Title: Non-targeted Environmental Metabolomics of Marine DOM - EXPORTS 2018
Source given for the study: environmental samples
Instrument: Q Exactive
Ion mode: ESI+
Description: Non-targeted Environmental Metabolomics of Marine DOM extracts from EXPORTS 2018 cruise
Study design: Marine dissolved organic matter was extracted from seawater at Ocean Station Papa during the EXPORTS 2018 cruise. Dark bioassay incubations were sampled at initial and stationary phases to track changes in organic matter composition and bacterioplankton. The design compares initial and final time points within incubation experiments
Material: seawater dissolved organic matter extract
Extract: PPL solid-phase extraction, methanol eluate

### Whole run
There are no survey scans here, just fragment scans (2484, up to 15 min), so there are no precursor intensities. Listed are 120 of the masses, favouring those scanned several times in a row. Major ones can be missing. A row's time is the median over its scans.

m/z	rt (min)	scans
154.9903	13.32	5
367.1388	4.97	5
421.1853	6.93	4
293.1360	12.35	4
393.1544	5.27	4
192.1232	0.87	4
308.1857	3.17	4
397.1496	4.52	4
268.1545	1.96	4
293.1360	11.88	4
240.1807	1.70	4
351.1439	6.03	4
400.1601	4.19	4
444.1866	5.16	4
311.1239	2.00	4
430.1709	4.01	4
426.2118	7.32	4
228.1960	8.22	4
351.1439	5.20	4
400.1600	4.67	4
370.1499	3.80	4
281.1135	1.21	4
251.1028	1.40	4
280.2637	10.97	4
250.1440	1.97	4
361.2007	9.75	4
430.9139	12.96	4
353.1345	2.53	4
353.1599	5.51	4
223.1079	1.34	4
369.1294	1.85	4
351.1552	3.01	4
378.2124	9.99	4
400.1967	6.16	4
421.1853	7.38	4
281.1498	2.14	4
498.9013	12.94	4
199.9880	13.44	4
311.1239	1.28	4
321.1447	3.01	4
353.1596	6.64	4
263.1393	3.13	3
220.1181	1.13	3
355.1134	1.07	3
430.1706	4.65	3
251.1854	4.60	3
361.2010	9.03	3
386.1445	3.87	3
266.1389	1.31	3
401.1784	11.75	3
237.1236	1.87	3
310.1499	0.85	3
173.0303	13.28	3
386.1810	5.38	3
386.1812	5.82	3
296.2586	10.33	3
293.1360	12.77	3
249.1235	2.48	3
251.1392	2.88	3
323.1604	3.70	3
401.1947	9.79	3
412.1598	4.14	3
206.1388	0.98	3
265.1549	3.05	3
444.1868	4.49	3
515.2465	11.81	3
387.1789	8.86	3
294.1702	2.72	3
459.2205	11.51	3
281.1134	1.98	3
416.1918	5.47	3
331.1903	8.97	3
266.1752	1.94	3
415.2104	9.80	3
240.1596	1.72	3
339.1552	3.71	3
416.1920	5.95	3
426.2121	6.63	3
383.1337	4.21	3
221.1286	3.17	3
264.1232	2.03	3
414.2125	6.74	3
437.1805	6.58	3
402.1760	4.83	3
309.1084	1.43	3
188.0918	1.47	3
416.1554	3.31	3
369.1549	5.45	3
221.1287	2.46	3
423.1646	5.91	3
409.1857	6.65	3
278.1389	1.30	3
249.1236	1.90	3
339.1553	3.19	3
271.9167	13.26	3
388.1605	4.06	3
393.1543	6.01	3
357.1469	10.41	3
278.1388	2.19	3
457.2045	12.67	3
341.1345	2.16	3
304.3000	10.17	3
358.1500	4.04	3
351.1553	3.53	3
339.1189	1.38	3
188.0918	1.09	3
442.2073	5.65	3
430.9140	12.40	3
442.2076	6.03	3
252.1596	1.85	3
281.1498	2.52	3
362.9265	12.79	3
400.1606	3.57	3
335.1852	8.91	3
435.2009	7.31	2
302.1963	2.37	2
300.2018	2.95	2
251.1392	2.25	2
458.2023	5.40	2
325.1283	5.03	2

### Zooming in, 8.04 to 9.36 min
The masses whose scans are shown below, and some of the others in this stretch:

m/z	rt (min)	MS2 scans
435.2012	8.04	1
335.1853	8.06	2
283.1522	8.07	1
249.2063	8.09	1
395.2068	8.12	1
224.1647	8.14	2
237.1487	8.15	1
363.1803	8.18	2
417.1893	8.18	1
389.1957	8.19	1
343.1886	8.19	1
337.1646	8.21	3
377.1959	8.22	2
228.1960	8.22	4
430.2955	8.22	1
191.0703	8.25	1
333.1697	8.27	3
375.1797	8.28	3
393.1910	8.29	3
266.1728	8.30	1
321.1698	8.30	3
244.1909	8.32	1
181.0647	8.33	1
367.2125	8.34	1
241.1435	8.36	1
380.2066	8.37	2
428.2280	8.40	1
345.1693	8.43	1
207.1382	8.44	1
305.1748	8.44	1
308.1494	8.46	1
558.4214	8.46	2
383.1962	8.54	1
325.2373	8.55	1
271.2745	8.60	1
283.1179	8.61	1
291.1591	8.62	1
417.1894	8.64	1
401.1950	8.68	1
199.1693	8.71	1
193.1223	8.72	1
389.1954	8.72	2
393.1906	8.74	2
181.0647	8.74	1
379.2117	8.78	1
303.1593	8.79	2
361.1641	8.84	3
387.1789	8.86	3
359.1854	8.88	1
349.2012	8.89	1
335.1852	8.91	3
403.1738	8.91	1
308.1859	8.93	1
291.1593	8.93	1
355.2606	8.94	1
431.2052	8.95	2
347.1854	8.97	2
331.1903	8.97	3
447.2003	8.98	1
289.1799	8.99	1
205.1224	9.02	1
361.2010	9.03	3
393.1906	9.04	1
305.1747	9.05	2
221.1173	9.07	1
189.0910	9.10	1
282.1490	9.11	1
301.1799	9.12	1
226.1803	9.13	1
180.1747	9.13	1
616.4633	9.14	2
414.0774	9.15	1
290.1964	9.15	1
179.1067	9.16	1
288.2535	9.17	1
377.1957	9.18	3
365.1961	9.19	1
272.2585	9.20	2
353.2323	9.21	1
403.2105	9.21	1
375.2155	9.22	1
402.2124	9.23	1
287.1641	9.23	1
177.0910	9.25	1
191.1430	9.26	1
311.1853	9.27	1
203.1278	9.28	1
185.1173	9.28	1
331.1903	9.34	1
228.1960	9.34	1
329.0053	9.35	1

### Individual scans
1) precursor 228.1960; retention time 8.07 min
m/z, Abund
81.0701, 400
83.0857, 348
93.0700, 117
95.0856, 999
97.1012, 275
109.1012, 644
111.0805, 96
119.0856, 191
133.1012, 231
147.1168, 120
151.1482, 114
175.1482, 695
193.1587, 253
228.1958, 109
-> Ion formula C13H26NO2+; adduct and structure open.
Assigned peaks: 81.0701: C6H9+ | 83.0857: C6H11+ | 93.0700: C7H9+ | 95.0856: C7H11+ | 97.1012: C7H13+ | 109.1012: C8H13+ | 111.0805: C7H11O+ | 119.0856: C9H11+ | 133.1012: C10H13+ | 147.1168: C11H15+ | 151.1482: C11H19+ | 175.1482: C13H19+ | 193.1587: C13H21O+ | 228.1958: precursor

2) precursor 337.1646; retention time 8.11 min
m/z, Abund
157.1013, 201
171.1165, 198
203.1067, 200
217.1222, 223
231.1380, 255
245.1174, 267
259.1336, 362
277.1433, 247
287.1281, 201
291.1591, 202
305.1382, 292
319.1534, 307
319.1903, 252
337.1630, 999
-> Ion C18H25O6+, likely [M+H]+ of C18H24O6; structure open.
Assigned peaks: 157.1013: C12H13+ | 171.1165: C13H15+ | 203.1067: C13H15O2+ | 217.1222: C14H17O2+ | 231.1380: C15H19O2+ | 245.1174: C15H17O3+ | 259.1336: C16H19O3+ | 277.1433: C16H21O4+ | 287.1281: C17H19O4+ | 291.1591: C17H23O4+ | 305.1382: C17H21O5+ | 319.1534: C18H23O5+ | 337.1630: precursor

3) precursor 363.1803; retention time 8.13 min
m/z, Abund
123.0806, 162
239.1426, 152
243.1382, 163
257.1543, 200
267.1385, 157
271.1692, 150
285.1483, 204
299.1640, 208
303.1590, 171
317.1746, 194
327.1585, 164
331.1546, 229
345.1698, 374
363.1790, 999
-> Ion formula C20H27O6+; adduct and structure open.
Assigned peaks: 123.0806: C8H11O+ | 239.1426: C17H19O+ | 243.1382: C16H19O2+ | 257.1543: C17H21O2+ | 267.1385: C18H19O2+ | 271.1692: C18H23O2+ | 285.1483: C18H21O3+ | 299.1640: C19H23O3+ | 303.1590: C18H23O4+ | 317.1746: C19H25O4+ | 327.1585: C20H23O4+ | 331.1546: C19H23O5+ | 345.1698: C20H25O5+ | 363.1790: precursor

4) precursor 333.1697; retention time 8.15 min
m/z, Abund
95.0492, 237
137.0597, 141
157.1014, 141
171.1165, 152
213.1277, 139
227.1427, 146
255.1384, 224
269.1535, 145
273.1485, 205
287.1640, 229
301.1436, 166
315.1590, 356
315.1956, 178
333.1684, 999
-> Ion formula C19H25O5+; adduct and structure open.
Assigned peaks: 95.0492: C6H7O+ | 137.0597: C8H9O2+ | 157.1014: C12H13+ | 171.1165: C13H15+ | 213.1277: C15H17O+ | 227.1427: C16H19O+ | 255.1384: C17H19O2+ | 269.1535: C18H21O2+ | 273.1485: C17H21O3+ | 287.1640: C18H23O3+ | 301.1436: C18H21O4+ | 315.1590: C19H23O4+ | 333.1684: precursor

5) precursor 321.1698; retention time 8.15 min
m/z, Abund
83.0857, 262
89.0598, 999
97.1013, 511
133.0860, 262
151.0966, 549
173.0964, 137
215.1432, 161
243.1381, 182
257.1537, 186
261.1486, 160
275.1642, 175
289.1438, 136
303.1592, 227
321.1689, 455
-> Ion C18H25O5+, likely [M+H]+ of C18H24O5; structure open.
Assigned peaks: 83.0857: C6H11+ | 97.1013: C7H13+ | 151.0966: C6H15O4+ | 173.0964: C12H13O+ | 215.1432: C15H19O+ | 243.1381: C16H19O2+ | 257.1537: C17H21O2+ | 261.1486: C16H21O3+ | 275.1642: C17H23O3+ | 289.1438: C17H21O4+ | 303.1592: C18H23O4+ | 321.1689: precursor

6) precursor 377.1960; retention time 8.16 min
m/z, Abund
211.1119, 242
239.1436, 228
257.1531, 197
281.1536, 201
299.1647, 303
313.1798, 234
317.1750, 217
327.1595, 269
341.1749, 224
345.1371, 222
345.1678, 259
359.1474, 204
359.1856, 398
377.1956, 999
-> Ion formula C21H29O6+; adduct and structure open.
Assigned peaks: 211.1119: C15H15O+ | 239.1436: C17H19O+ | 257.1531: C17H21O2+ | 281.1536: C19H21O2+ | 299.1647: C19H23O3+ | 313.1798: C20H25O3+ | 317.1750: C19H25O4+ | 327.1595: C20H23O4+ | 341.1749: C21H25O4+ | 359.1856: C21H27O5+ | 377.1956: precursor

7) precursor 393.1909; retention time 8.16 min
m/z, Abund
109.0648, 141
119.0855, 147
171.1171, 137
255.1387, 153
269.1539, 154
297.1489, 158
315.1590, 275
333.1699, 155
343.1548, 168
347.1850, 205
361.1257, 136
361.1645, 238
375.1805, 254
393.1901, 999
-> Ion C21H29O7+, likely [M+H]+ of C21H28O7; structure open.
Assigned peaks: 109.0648: C7H9O+ | 119.0855: C9H11+ | 171.1171: C13H15+ | 255.1387: C17H19O2+ | 269.1539: C18H21O2+ | 297.1489: C19H21O3+ | 315.1590: C19H23O4+ | 333.1699: C19H25O5+ | 343.1548: C20H23O5+ | 347.1850: C20H27O5+ | 361.1645: C20H25O6+ | 375.1805: C21H27O6+ | 393.1901: precursor

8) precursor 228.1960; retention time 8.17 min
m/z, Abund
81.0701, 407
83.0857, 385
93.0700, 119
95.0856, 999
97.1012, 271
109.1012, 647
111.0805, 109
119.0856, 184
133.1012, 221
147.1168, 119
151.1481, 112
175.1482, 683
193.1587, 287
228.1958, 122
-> Ion formula C13H26NO2+; adduct and structure open.
Assigned peaks: 81.0701: C6H9+ | 83.0857: C6H11+ | 93.0700: C7H9+ | 95.0856: C7H11+ | 97.1012: C7H13+ | 109.1012: C8H13+ | 111.0805: C7H11O+ | 119.0856: C9H11+ | 133.1012: C10H13+ | 147.1168: C11H15+ | 151.1481: C11H19+ | 175.1482: C13H19+ | 193.1587: C13H21O+ | 228.1958: precursor

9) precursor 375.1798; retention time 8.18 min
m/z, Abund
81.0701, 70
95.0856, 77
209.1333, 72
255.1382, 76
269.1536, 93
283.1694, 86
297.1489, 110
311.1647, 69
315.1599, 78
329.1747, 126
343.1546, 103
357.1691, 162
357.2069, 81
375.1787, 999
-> Ion formula C21H27O6+; adduct and structure open.
Assigned peaks: 81.0701: C6H9+ | 95.0856: C7H11+ | 209.1333: C16H17+ | 255.1382: C17H19O2+ | 269.1536: C18H21O2+ | 283.1694: C19H23O2+ | 297.1489: C19H21O3+ | 311.1647: C20H23O3+ | 315.1599: C19H23O4+ | 329.1747: C20H25O4+ | 343.1546: C20H23O5+ | 357.1691: C21H25O5+ | 375.1787: precursor

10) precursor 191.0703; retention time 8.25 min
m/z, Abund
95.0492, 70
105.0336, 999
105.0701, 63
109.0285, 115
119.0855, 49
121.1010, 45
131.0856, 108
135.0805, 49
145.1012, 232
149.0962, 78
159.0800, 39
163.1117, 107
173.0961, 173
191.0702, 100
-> Tentative composition C11H11O3+.
Assigned peaks: 95.0492: C6H7O+ | 105.0336: C7H5O+ | 105.0701: C8H9+ | 109.0285: C6H5O2+ | 119.0855: C9H11+ | 135.0805: C9H11O+ | 191.0702: precursor

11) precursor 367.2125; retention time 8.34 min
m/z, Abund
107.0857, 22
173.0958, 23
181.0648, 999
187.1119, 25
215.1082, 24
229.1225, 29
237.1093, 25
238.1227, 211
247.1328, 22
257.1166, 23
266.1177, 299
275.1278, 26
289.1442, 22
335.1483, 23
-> Tentative composition C20H31O6+. This ion alone may not settle the call.
Assigned peaks: 181.0648: C13H9O+

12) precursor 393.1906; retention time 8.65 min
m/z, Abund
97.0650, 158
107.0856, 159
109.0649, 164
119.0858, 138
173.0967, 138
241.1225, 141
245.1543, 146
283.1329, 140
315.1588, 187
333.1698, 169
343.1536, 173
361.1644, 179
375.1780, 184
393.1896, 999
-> Ion C21H29O7+, likely [M+H]+ of C21H28O7; structure open.
Assigned peaks: 97.0650: C6H9O+ | 107.0856: C8H11+ | 109.0649: C7H9O+ | 119.0858: C9H11+ | 173.0967: C12H13O+ | 241.1225: C16H17O2+ | 245.1543: C16H21O2+ | 283.1329: C18H19O3+ | 315.1588: C19H23O4+ | 333.1698: C19H25O5+ | 343.1536: C20H23O5+ | 361.1644: C20H25O6+ | 393.1896: precursor

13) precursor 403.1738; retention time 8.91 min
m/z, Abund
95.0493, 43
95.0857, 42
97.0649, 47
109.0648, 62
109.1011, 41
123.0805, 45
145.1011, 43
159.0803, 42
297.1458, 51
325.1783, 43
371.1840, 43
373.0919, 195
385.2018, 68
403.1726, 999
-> Small ions: 145.1011 C11H13+, 123.0805 C8H11O+, 109.1011 C8H13+, 109.0648 C7H9O+, 97.0649 C6H9O+, 95.0857 C7H11+, 95.0493 C6H7O+. Formula: undetermined. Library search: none.

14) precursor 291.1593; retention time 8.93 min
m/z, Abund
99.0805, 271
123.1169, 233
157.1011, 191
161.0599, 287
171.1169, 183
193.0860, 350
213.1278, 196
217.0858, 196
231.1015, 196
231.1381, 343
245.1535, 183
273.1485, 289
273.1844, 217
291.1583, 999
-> Ion formula C17H23O4+; adduct and structure open.
Assigned peaks: 99.0805: C6H11O+ | 123.1169: C9H15+ | 157.1011: C12H13+ | 161.0599: C10H9O2+ | 171.1169: C13H15+ | 193.0860: C11H13O3+ | 213.1278: C15H17O+ | 217.0858: C13H13O3+ | 231.1015: C14H15O3+ | 231.1381: C15H19O2+ | 245.1535: C16H21O2+ | 273.1485: C17H21O3+ | 291.1583: precursor

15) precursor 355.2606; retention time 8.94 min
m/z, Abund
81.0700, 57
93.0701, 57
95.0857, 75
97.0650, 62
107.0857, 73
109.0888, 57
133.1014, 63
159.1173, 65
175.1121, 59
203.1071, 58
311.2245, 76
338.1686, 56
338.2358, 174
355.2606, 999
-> Small ions: 159.1173 C12H15+, 133.1014 C10H13+, 107.0857 C8H11+, 97.0650 C6H9O+, 95.0857 C7H11+, 93.0701 C7H9+, 81.0700 C6H9+. Formula: undetermined. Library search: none.

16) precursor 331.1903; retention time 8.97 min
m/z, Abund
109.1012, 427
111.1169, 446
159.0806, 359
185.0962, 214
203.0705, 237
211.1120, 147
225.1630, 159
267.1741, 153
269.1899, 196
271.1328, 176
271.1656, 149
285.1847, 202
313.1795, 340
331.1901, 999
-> Ion formula C20H27O4+; adduct and structure open.
Assigned peaks: 109.1012: C8H13+ | 111.1169: C8H15+ | 159.0806: C11H11O+ | 185.0962: C13H13O+ | 203.0705: C12H11O3+ | 211.1120: C15H15O+ | 225.1630: C17H21+ | 267.1741: C19H23O+ | 269.1899: C19H25O+ | 271.1328: C17H19O3+ | 285.1847: C19H25O2+ | 313.1795: C20H25O3+ | 331.1901: precursor

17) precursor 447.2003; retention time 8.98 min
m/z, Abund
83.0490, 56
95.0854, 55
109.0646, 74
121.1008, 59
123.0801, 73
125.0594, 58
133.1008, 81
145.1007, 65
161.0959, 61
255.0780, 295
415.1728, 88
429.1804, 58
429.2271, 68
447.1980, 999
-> Small ions: 161.0959 C11H13O+, 133.1008 C10H13+, 125.0594 C7H9O2+, 123.0801 C8H11O+, 121.1008 C9H13+, 109.0646 C7H9O+, 95.0854 C7H11+, 83.0490 C5H7O+. Formula: undetermined. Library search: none.

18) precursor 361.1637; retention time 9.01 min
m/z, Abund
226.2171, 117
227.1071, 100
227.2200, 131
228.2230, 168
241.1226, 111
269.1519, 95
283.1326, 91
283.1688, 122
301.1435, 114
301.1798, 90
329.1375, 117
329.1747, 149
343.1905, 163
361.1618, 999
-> Tentative composition C18H26NaO6+. This ion alone may not settle the call.
Assigned peaks: 227.1071: C15H15O2+ | 241.1226: C16H17O2+ | 269.1519: C16H22NaO2+ | 283.1326: C18H19O3+ | 301.1435: C18H21O4+ | 361.1618: precursor

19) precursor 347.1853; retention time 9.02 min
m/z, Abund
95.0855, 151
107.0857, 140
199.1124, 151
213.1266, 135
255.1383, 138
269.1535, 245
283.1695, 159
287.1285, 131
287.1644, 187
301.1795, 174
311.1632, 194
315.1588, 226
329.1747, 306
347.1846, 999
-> Ion formula C20H27O5+; adduct and structure open.
Assigned peaks: 95.0855: C7H11+ | 107.0857: C8H11+ | 199.1124: C14H15O+ | 213.1266: C15H17O+ | 255.1383: C17H19O2+ | 269.1535: C18H21O2+ | 283.1695: C19H23O2+ | 287.1285: C17H19O4+ | 287.1644: C18H23O3+ | 301.1795: C19H25O3+ | 315.1588: C19H23O4+ | 329.1747: C20H25O4+ | 347.1846: precursor

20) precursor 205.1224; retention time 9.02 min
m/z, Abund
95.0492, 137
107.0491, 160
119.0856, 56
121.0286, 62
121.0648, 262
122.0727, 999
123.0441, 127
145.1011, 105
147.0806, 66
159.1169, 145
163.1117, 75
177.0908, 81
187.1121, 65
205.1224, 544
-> Ion formula C13H17O2+; adduct and structure open.
Assigned peaks: 95.0492: C6H7O+ | 107.0491: C7H7O+ | 119.0856: C9H11+ | 121.0286: C7H5O2+ | 121.0648: C8H9O+ | 122.0727: C8H10O+• | 123.0441: C7H7O2+ | 145.1011: C11H13+ | 147.0806: C10H11O+ | 159.1169: C12H15+ | 163.1117: C11H15O+ | 177.0908: C11H13O2+ | 187.1121: C13H15O+ | 205.1224: precursor

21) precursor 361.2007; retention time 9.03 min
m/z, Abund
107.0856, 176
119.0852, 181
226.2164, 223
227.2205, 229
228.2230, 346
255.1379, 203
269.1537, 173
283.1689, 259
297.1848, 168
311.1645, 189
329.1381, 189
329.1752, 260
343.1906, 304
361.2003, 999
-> Ion formula C21H29O5+; adduct and structure open.
Assigned peaks: 107.0856: C8H11+ | 119.0852: C9H11+ | 255.1379: C17H19O2+ | 269.1537: C18H21O2+ | 283.1689: C19H23O2+ | 297.1848: C20H25O2+ | 311.1645: C20H23O3+ | 329.1752: C20H25O4+ | 343.1906: C21H27O4+ | 361.2003: precursor

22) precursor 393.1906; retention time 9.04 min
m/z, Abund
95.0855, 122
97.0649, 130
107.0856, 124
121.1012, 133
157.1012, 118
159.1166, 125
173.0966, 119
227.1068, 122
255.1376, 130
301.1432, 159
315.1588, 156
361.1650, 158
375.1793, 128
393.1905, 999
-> Ion C21H29O7+, likely [M+H]+ of C21H28O7; structure open.
Chance of each structure for C21H28O7 [M+H]+: 6% Picrasin G, COC1=C(C)C2(O)CC(=O)OC3CC4C(C)CC(O)C(=O)C4(C)C(C1=O)C32C | 4% COC1=CC(=O)C2CC3OC(=O)CC4C(C)C(OC)C(O)C(C2(C)C1=O)C34C | 3% COC1C(=O)C=C(C)C2CC3OC(=O)CC4C(C)C(O)C5(O)OCC34C5C21C | 87% not listed
Assigned peaks: 95.0855: C7H11+ | 97.0649: C6H9O+ | 107.0856: C8H11+ | 121.1012: C9H13+ | 157.1012: C12H13+ | 159.1166: C12H15+ | 173.0966: C12H13O+ | 227.1068: C15H15O2+ | 255.1376: C17H19O2+ | 301.1432: C18H21O4+ | 315.1588: C19H23O4+ | 361.1650: C20H25O6+ | 375.1793: C21H27O6+ | 393.1905: precursor

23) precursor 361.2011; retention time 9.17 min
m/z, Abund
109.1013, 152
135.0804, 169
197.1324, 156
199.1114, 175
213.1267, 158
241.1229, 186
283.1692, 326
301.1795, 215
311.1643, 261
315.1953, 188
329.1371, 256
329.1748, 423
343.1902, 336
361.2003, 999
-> Ion formula C21H29O5+; adduct and structure open.
Assigned peaks: 109.1013: C8H13+ | 135.0804: C9H11O+ | 197.1324: C15H17+ | 199.1114: C14H15O+ | 213.1267: C15H17O+ | 241.1229: C16H17O2+ | 283.1692: C19H23O2+ | 301.1795: C19H25O3+ | 311.1643: C20H23O3+ | 315.1953: C20H27O3+ | 329.1748: C20H25O4+ | 343.1902: C21H27O4+ | 361.2003: precursor

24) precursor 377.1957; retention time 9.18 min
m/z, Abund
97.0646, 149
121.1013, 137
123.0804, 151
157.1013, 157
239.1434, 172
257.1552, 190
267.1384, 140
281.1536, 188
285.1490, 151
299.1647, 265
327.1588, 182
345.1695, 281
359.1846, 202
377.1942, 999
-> Ion formula C21H29O6+; adduct and structure open.
Assigned peaks: 97.0646: C6H9O+ | 121.1013: C9H13+ | 123.0804: C8H11O+ | 157.1013: C12H13+ | 239.1434: C17H19O+ | 267.1384: C18H19O2+ | 281.1536: C19H21O2+ | 285.1490: C18H21O3+ | 299.1647: C19H23O3+ | 327.1588: C20H23O4+ | 345.1695: C20H25O5+ | 359.1846: C21H27O5+ | 377.1942: precursor

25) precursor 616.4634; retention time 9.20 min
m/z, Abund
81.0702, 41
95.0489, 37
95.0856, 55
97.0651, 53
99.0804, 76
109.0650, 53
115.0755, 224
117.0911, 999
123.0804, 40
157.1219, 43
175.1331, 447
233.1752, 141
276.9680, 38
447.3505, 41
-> [M+NH4]+ of C30H62O11: PPG (10), CC(O)COC(C)COC(C)COC(C)COC(C)COC(C)COC(C)COC(C)COC(C)COC(C)CO, or an isomer much like it. Likely class: Organooxygen compounds.
Chance of each structure for C30H62O11 [M+NH4]+: 47% PPG (10), CC(O)COC(C)COC(C)COC(C)COC(C)COC(C)COC(C)COC(C)COC(C)COC(C)CO | 10% CC(O)COC(C)COC(C)COC(C)COC(C)COCC(C)OCC(C)OCC(C)OCC(C)OCC(C)O | 43% not listed
Assigned peaks: 81.0702: C6H9+ | 95.0856: C7H11+ | 97.0651: C6H9O+ | 99.0804: C6H11O+ | 109.0650: C7H9O+ | 115.0755: C6H11O2+ | 117.0911: C6H13O2+ | 157.1219: C9H17O2+ | 175.1331: C9H19O3+ | 233.1752: C12H25O4+

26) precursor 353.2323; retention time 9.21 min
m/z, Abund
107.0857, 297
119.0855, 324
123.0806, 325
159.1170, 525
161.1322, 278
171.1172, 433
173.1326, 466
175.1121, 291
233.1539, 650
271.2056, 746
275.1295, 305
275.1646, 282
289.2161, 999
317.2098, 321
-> Ion formula C20H33O5+; adduct and structure open.
Assigned peaks: 107.0857: C8H11+ | 119.0855: C9H11+ | 123.0806: C8H11O+ | 159.1170: C12H15+ | 161.1322: C12H17+ | 171.1172: C13H15+ | 173.1326: C13H17+ | 175.1121: C12H15O+ | 233.1539: C15H21O2+ | 271.2056: C19H27O+ | 275.1646: C17H23O3+ | 289.2161: C19H29O2+

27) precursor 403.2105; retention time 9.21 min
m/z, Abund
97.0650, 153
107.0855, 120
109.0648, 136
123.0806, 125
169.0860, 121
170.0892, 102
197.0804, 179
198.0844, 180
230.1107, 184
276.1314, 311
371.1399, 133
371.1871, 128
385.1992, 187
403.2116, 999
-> Precursor loses H2O to 385.1992. Small ions: 123.0806 C8H11O+, 109.0648 C7H9O+, 107.0855 C8H11+, 97.0650 C6H9O+. Formula: undetermined. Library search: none.

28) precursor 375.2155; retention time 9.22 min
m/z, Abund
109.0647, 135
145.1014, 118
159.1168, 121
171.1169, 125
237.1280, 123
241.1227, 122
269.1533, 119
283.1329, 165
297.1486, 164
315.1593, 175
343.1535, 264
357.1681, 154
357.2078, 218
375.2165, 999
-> Tentative composition C22H31O5+. A better scan would help confirm this.
Assigned peaks: 109.0647: C7H9O+ | 145.1014: C11H13+ | 159.1168: C12H15+ | 171.1169: C13H15+ | 241.1227: C16H17O2+ | 269.1533: C18H21O2+ | 297.1486: C19H21O3+ | 315.1593: C19H23O4+ | 375.2165: precursor

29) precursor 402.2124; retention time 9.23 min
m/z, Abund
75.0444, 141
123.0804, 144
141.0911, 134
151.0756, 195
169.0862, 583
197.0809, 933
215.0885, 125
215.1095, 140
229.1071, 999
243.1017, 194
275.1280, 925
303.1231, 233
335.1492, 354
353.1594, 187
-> Ion C19H32NO8+, likely [M+NH4]+ of C19H28O8; structure open.
Assigned peaks: 75.0444: C3H7O2+ | 123.0804: C8H11O+ | 141.0911: C8H13O2+ | 151.0756: C9H11O2+ | 169.0862: C9H13O3+ | 197.0809: C10H13O4+ | 229.1071: C11H17O5+ | 275.1280: C16H19O4+ | 303.1231: C17H19O5+ | 335.1492: C18H23O6+ | 353.1594: C18H25O7+

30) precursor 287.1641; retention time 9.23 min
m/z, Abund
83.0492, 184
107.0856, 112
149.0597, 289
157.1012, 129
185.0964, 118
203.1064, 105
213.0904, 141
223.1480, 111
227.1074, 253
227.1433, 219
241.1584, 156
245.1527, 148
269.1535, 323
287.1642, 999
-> Ion formula C18H23O3+; adduct and structure open.
Assigned peaks: 83.0492: C5H7O+ | 107.0856: C8H11+ | 149.0597: C9H9O2+ | 157.1012: C12H13+ | 185.0964: C13H13O+ | 203.1064: C13H15O2+ | 213.0904: C14H13O2+ | 223.1480: C17H19+ | 227.1074: C15H15O2+ | 227.1433: C16H19O+ | 241.1584: C17H21O+ | 269.1535: C18H21O2+ | 287.1642: precursor

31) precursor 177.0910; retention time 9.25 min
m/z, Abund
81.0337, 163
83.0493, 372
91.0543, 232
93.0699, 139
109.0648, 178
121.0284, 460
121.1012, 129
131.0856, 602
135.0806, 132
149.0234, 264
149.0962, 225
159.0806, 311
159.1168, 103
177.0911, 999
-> Ion formula C11H13O2+; adduct and structure open.
Assigned peaks: 81.0337: C5H5O+ | 83.0493: C5H7O+ | 91.0543: C7H7+ | 93.0699: C7H9+ | 109.0648: C7H9O+ | 121.0284: C7H5O2+ | 121.1012: C9H13+ | 131.0856: C10H11+ | 135.0806: C9H11O+ | 149.0962: C10H13O+ | 159.0806: C11H11O+ | 177.0911: precursor

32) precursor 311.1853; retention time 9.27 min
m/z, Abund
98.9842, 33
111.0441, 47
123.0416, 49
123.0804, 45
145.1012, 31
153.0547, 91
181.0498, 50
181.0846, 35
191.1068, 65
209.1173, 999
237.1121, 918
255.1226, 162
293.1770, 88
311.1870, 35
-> Tentative composition C17H27O5+.
Assigned peaks: 111.0441: C6H7O2+ | 123.0804: C8H11O+ | 153.0547: C8H9O3+ | 181.0498: C9H9O4+ | 191.1068: C12H15O2+ | 209.1173: C12H17O3+ | 237.1121: C13H17O4+ | 255.1226: C13H19O5+ | 311.1870: precursor

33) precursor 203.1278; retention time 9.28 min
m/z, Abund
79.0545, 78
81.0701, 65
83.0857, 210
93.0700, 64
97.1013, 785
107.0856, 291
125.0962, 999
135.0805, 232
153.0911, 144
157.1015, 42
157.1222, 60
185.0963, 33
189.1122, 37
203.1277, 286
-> Ion formula C10H19O4+; adduct and structure open. Possibly formed in the source.
Assigned peaks: 79.0545: C6H7+ | 81.0701: C6H9+ | 83.0857: C6H11+ | 93.0700: C7H9+ | 97.1013: C7H13+ | 107.0856: C8H11+ | 125.0962: C8H13O+ | 135.0805: C9H11O+ | 153.0911: C9H13O2+ | 157.1222: C9H17O2+ | 203.1277: precursor

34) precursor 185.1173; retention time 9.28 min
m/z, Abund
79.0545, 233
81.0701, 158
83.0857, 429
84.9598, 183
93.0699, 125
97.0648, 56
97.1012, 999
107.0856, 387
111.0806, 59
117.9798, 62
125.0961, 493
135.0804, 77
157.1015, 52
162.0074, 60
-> Ion formula C10H17O3+; adduct and structure open.
Assigned peaks: 79.0545: C6H7+ | 81.0701: C6H9+ | 83.0857: C6H11+ | 93.0699: C7H9+ | 97.0648: C6H9O+ | 97.1012: C7H13+ | 107.0856: C8H11+ | 111.0806: C7H11O+ | 125.0961: C8H13O+ | 135.0804: C9H11O+

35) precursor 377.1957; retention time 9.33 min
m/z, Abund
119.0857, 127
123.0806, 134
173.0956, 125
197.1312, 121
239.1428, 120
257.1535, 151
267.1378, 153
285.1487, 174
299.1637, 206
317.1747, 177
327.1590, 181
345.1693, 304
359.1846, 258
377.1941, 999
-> Ion C21H29O6+, likely [M+H]+ of C21H28O6; structure open.
Assigned peaks: 119.0857: C9H11+ | 123.0806: C8H11O+ | 173.0956: C12H13O+ | 239.1428: C17H19O+ | 257.1535: C17H21O2+ | 267.1378: C18H19O2+ | 285.1487: C18H21O3+ | 299.1637: C19H23O3+ | 317.1747: C19H25O4+ | 327.1590: C20H23O4+ | 345.1693: C20H25O5+ | 359.1846: C21H27O5+ | 377.1941: precursor

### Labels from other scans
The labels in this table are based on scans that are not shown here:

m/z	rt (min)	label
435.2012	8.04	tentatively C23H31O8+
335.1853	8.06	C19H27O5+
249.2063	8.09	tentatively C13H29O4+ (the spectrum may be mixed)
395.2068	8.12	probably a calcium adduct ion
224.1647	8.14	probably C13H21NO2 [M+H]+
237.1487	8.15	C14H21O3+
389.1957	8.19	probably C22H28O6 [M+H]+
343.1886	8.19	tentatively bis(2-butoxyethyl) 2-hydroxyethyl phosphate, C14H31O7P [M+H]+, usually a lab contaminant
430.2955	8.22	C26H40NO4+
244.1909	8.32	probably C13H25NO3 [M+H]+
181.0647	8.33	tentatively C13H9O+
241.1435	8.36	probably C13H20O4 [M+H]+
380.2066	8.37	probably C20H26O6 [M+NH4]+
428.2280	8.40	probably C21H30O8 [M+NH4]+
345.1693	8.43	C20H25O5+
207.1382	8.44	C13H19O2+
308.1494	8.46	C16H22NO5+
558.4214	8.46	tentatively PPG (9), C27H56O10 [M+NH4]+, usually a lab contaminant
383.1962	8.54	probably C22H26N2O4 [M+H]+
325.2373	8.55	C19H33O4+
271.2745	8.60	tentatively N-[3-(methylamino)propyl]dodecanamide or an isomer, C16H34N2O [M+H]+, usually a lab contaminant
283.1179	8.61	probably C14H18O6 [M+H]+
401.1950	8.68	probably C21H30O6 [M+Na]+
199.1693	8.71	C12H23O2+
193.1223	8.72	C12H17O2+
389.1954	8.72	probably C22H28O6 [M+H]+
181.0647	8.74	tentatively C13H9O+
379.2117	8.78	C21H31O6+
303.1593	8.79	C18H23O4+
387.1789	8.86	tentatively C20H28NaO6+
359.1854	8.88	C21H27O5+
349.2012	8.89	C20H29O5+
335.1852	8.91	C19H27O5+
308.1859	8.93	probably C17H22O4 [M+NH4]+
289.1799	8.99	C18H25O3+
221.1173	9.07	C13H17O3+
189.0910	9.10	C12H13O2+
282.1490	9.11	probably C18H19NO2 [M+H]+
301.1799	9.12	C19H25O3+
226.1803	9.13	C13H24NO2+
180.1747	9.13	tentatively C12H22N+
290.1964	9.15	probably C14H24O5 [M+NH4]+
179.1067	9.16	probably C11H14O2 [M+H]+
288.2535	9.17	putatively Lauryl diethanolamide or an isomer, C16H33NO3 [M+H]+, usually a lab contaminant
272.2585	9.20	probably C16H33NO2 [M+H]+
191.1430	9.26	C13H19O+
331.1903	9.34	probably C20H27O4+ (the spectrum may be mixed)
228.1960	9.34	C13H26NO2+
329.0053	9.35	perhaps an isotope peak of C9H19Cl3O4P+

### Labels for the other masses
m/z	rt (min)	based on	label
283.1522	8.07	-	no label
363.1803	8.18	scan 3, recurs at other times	C20H27O6+ (perhaps background, or a peak's tail)
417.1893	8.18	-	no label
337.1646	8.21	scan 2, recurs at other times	probably C18H24O6 [M+H]+ (perhaps background, or a peak's tail)
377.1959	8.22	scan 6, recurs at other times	C21H29O6+ (perhaps background, or a peak's tail)
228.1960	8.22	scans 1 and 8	C13H26NO2+
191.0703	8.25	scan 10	tentatively C11H11O3+
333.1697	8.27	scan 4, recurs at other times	C19H25O5+ (perhaps background, or a peak's tail)
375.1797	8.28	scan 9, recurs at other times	C21H27O6+ (perhaps background, or a peak's tail)
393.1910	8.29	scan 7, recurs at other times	probably C21H28O7 [M+H]+ (perhaps background, or a peak's tail)
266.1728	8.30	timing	probably [M+Na]+ of the molecule that gives 244.1909 (C13H25NO3)
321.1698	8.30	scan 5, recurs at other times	probably C18H24O5 [M+H]+ (perhaps background, or a peak's tail)
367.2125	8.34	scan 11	tentatively C20H31O6+
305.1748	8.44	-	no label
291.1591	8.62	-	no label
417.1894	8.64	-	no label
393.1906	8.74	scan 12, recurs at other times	probably C21H28O7 [M+H]+ (perhaps background, or a peak's tail)
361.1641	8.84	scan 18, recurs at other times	tentatively C18H26NaO6+ (perhaps background, or a peak's tail)
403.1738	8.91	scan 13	no label
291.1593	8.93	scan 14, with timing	probably [M+H]+ of the molecule that gives 308.1859 (C17H22O4)
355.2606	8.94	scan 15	no label
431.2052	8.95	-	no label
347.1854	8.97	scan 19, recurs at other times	C20H27O5+ (perhaps background, or a peak's tail)
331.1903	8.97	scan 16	C20H27O4+
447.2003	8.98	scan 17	no label
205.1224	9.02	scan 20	C13H17O2+
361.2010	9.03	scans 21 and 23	C21H29O5+
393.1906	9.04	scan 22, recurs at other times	probably C21H28O7 [M+H]+ (perhaps background, or a peak's tail)
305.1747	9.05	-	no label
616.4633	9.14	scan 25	PPG (10) or an isomer, C30H62O11 [M+NH4]+, usually a lab contaminant
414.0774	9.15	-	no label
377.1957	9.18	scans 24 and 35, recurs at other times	probably C21H28O6 [M+H]+ (perhaps background, or a peak's tail)
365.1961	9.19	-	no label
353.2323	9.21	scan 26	C20H33O5+
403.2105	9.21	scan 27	no label
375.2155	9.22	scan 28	tentatively C22H31O5+
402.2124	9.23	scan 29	probably C19H28O8 [M+NH4]+
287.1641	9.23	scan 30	C18H23O3+
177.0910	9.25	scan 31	C11H13O2+
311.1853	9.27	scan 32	tentatively C17H27O5+
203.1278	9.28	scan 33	C10H19O4+
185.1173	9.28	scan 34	C10H17O3+

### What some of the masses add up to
- At 8.32 min, 2 masses probably come from one molecule, C13H25NO3: 244.1909 [M+H]+ and 266.1728 [M+Na]+.
- At 8.93 min, 2 masses probably come from one molecule, C17H22O4: 308.1859 [M+NH4]+ and 291.1593 [M+H]+.